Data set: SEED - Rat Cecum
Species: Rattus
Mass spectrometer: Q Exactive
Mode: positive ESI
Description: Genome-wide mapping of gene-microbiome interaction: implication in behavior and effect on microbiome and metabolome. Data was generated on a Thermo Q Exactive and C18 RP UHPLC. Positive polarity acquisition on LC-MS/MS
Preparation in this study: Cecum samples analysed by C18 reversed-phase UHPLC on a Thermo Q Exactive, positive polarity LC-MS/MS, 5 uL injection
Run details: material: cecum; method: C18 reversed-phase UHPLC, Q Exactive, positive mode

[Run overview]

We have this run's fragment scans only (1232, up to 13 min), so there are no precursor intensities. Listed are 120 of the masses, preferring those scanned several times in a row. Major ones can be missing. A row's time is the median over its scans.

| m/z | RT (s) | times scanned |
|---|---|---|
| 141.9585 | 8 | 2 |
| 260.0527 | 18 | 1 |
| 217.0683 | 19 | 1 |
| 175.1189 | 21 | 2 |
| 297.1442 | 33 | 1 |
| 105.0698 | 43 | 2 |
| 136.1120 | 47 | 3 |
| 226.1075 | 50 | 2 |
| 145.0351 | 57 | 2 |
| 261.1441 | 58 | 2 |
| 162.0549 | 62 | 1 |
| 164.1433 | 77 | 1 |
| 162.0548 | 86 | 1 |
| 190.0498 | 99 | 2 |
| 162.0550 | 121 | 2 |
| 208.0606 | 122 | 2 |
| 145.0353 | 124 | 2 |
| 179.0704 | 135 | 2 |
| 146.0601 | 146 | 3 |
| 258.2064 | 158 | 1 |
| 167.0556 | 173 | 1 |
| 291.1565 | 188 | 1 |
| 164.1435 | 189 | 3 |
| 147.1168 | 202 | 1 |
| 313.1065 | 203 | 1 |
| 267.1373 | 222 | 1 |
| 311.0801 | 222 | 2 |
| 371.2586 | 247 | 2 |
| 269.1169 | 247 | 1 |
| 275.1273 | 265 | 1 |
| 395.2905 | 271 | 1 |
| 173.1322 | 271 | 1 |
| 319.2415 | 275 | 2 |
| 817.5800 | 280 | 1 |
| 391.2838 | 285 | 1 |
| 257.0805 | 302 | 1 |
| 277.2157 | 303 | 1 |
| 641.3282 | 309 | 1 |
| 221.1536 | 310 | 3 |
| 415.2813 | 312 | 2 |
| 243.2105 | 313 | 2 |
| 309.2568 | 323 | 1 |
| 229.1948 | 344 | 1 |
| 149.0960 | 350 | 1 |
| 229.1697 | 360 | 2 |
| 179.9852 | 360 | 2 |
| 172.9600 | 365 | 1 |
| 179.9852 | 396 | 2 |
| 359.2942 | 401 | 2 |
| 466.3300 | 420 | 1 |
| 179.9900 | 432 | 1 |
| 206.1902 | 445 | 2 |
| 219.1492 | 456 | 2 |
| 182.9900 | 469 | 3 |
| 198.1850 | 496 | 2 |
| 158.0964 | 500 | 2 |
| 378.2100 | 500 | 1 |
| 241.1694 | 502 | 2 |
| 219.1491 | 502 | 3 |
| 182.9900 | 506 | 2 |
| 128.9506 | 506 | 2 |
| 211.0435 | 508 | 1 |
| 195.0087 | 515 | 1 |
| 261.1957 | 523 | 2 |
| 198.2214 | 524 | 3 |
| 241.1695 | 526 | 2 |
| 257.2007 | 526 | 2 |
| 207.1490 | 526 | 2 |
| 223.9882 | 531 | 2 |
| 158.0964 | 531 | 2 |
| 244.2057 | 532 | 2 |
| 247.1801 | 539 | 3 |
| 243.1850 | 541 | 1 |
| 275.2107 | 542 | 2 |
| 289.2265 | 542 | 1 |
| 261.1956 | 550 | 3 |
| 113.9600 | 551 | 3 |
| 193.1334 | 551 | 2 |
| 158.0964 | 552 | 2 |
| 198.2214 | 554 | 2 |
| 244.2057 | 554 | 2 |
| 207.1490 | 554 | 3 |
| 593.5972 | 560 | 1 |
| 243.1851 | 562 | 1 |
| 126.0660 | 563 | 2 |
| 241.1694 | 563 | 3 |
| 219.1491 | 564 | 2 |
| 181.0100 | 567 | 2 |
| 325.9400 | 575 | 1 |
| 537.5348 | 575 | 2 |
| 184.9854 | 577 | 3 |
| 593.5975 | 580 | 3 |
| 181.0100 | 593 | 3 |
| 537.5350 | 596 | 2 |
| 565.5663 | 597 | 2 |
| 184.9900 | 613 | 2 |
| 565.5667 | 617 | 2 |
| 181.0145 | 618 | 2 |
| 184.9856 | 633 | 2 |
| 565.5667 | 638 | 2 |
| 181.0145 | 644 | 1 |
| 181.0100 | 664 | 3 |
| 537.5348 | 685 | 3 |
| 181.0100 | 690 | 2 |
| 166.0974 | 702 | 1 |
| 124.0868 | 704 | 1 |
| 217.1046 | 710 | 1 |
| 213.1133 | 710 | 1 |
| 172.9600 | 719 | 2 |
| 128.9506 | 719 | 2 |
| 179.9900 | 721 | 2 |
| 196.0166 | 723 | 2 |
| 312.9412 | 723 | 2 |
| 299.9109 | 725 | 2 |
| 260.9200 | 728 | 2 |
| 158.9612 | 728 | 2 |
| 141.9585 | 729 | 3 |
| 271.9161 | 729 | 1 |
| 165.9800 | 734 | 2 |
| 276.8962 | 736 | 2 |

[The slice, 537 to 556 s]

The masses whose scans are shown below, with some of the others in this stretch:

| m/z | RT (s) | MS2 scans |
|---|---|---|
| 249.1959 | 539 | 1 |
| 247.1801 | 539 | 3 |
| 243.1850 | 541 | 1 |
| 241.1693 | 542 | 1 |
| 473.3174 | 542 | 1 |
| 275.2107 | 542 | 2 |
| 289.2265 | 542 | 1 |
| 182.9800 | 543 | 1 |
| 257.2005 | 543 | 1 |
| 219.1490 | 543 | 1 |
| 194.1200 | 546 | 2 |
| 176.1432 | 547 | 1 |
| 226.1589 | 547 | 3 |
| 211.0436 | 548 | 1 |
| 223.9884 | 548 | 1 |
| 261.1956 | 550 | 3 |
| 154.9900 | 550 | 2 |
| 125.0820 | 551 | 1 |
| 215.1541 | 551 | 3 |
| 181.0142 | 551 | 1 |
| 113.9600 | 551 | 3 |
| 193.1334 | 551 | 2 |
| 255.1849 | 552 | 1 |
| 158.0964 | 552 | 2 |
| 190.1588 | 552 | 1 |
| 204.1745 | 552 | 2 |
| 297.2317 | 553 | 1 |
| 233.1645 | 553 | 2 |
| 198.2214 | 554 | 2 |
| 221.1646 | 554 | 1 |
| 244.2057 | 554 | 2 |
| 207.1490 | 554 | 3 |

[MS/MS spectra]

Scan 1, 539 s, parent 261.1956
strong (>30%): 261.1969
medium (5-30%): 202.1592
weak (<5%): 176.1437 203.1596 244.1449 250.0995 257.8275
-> Tentative composition C16H25N2O+.
Assigned peaks: m/z 176.1437 C12H18N+ loss of C4H7NO; m/z 202.1592 C14H20N+ loss of C2H5NO; m/z 261.1969 C16H25N2O+ (precursor)

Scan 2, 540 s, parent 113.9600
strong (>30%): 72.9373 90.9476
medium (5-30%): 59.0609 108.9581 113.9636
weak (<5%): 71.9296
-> Reads as inorganic or metal-containing ion.

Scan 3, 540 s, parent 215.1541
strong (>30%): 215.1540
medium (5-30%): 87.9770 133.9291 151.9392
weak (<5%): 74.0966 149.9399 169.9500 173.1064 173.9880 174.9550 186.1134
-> Reads as inorganic or metal-containing ion.

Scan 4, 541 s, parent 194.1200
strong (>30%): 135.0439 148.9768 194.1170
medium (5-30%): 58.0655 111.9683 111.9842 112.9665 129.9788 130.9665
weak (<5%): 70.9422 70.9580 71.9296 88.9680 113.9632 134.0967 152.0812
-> C11H16NO2+; most likely C11H15NO2 as [M+H]+. No structure assigned.

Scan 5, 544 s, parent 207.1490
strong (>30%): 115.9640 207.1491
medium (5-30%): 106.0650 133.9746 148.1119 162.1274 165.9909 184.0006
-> Tentative composition C12H19N2O+. This ion alone may not settle the call.

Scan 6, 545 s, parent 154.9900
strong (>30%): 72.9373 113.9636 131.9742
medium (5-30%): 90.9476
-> Reads as inorganic or metal-containing ion.

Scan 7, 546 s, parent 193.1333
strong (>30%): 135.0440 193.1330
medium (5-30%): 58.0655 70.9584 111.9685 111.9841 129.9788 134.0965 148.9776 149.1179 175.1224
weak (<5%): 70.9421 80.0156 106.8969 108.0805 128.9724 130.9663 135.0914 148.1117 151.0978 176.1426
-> Tentative composition C11H17N2O+.

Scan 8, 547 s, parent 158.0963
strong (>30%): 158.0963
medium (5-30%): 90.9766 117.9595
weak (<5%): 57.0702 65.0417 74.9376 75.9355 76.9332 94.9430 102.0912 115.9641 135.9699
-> Reads as inorganic or metal-containing ion. This scan alone may not settle the call.

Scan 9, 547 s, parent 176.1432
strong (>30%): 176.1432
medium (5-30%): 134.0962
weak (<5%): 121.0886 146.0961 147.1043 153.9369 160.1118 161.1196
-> Composition C12H18N+; not identified further.
Assigned peaks: m/z 134.0962 C9H12N+ loss of C3H6; m/z 146.0961 C10H12N+ loss of C2H6; m/z 160.1118 C11H14N+ loss of CH4; m/z 161.1196 C11H15N+•; m/z 176.1432 C12H18N+ (precursor)

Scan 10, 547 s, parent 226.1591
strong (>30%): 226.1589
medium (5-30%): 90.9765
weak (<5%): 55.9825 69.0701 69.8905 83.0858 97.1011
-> Composition C16H20N+; not identified further. This scan alone may not settle the call.

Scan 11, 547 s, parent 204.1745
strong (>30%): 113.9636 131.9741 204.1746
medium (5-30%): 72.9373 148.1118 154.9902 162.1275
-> Tentative composition C14H22N+. This spectrum alone may not be enough to confirm it. Some main peaks are unassigned, so the spectrum may be mixed.

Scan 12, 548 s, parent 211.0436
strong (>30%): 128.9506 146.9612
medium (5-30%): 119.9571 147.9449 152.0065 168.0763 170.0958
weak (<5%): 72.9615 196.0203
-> Reads as inorganic or metal-containing ion.

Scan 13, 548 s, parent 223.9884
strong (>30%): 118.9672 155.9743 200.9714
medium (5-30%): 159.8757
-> Reads as inorganic or metal-containing ion.

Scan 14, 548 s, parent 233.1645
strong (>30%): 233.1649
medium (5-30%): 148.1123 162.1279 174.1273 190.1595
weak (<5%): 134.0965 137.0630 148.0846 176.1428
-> C14H21N2O+; most likely C14H20N2O as [M+H]+. No structure assigned.
Assigned peaks: m/z 134.0965 C9H12N+ loss of C5H9NO; m/z 148.1123 C10H14N+ loss of C4H7NO; m/z 162.1279 C11H16N+ loss of C3H5NO; m/z 174.1273 C12H16N+ loss of C2H5NO; m/z 176.1428 C12H18N+ loss of C2H3NO; m/z 190.1595 C13H20N+ loss of HNCO; m/z 233.1649 C14H21N2O+ (precursor)

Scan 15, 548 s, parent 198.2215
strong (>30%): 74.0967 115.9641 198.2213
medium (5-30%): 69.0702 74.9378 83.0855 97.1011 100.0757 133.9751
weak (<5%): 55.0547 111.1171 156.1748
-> C13H28N+; most likely C13H27N as [M+H]+. No structure assigned.

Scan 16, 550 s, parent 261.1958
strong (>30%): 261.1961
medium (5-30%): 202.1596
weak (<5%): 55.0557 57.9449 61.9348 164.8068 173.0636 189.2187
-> Tentative composition C16H25N2O+.

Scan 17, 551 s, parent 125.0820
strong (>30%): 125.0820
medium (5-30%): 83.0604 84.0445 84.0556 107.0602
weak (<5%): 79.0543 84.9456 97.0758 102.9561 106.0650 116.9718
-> Tentative composition C5H9N4+.

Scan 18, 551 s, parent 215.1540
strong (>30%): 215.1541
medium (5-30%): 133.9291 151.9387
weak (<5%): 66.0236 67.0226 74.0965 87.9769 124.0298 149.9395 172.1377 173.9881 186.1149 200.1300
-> Reads as inorganic or metal-containing ion.

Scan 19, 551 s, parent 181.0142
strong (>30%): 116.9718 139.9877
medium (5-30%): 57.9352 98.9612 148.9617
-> Reads as inorganic or metal-containing ion.

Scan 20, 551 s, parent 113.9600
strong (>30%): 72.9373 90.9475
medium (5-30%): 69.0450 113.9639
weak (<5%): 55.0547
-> Reads as inorganic or metal-containing ion.

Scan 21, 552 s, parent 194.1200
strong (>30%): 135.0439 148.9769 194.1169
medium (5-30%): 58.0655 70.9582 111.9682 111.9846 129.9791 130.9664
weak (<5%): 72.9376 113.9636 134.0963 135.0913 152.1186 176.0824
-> C11H16NO2+; most likely C11H15NO2 as [M+H]+. No structure assigned.

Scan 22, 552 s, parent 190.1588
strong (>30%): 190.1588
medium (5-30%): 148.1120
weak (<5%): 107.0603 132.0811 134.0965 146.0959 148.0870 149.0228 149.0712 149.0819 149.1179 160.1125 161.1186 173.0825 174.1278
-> Composition C13H20N+; not identified further.
Assigned peaks: m/z 132.0811 C9H10N+ loss of C4H10; m/z 134.0965 C9H12N+ loss of C4H8; m/z 146.0959 C10H12N+ loss of C3H8; m/z 148.1120 C10H14N+ loss of C3H6; m/z 160.1125 C11H14N+ loss of C2H6; m/z 174.1278 C12H16N+ loss of CH4; m/z 190.1588 C13H20N+ (precursor)

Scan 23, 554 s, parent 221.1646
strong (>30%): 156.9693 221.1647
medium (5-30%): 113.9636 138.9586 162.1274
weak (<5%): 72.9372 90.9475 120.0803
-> Reads as inorganic or metal-containing ion.

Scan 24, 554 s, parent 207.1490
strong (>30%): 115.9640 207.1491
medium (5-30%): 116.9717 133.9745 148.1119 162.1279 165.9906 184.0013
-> Composition C12H19N2O+; not identified further. This ion alone may not settle the call.

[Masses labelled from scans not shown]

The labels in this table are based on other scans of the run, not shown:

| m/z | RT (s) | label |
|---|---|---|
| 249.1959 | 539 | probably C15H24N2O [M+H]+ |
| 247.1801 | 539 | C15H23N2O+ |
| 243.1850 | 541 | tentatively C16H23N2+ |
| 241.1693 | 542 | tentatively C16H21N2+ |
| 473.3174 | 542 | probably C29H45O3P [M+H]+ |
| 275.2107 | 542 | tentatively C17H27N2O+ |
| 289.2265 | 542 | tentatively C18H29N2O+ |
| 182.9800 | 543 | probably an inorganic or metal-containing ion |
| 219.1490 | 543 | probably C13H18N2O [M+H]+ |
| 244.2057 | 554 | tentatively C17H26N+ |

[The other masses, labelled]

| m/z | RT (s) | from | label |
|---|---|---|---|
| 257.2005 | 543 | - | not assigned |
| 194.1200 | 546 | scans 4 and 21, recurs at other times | probably C11H15NO2 [M+H]+ (perhaps background, or a peak's tail) |
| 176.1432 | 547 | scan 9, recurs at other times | C12H18N+ (perhaps background, or a peak's tail) |
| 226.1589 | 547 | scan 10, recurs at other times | probably C16H20N+ (perhaps background, or a peak's tail) |
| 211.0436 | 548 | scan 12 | probably an inorganic or metal-containing ion |
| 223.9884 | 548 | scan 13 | probably an inorganic or metal-containing ion |
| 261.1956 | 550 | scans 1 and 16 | tentatively C16H25N2O+ |
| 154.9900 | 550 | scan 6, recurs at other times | probably an inorganic or metal-containing ion (perhaps background, or a peak's tail) |
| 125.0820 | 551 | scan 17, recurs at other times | tentatively C5H9N4+ (perhaps background, or a peak's tail) |
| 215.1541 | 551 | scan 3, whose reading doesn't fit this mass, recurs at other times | not assigned (perhaps background, or a peak's tail) |
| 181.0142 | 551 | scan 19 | probably an inorganic or metal-containing ion |
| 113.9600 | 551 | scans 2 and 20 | probably an inorganic or metal-containing ion |
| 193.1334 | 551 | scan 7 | tentatively C11H17N2O+ |
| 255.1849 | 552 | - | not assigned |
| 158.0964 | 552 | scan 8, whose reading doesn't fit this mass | not assigned |
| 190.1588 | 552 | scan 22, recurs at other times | C13H20N+ (perhaps background, or a peak's tail) |
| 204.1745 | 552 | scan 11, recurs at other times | tentatively C14H22N+ (the spectrum may be mixed) (perhaps background, or a peak's tail) |
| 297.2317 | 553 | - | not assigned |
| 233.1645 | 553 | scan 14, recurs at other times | probably C14H20N2O [M+H]+ (perhaps background, or a peak's tail) |
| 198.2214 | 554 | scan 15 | probably C13H27N [M+H]+ |
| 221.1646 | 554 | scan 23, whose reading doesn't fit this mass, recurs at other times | not assigned (perhaps background, or a peak's tail) |
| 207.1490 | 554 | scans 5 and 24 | tentatively C12H19N2O+ |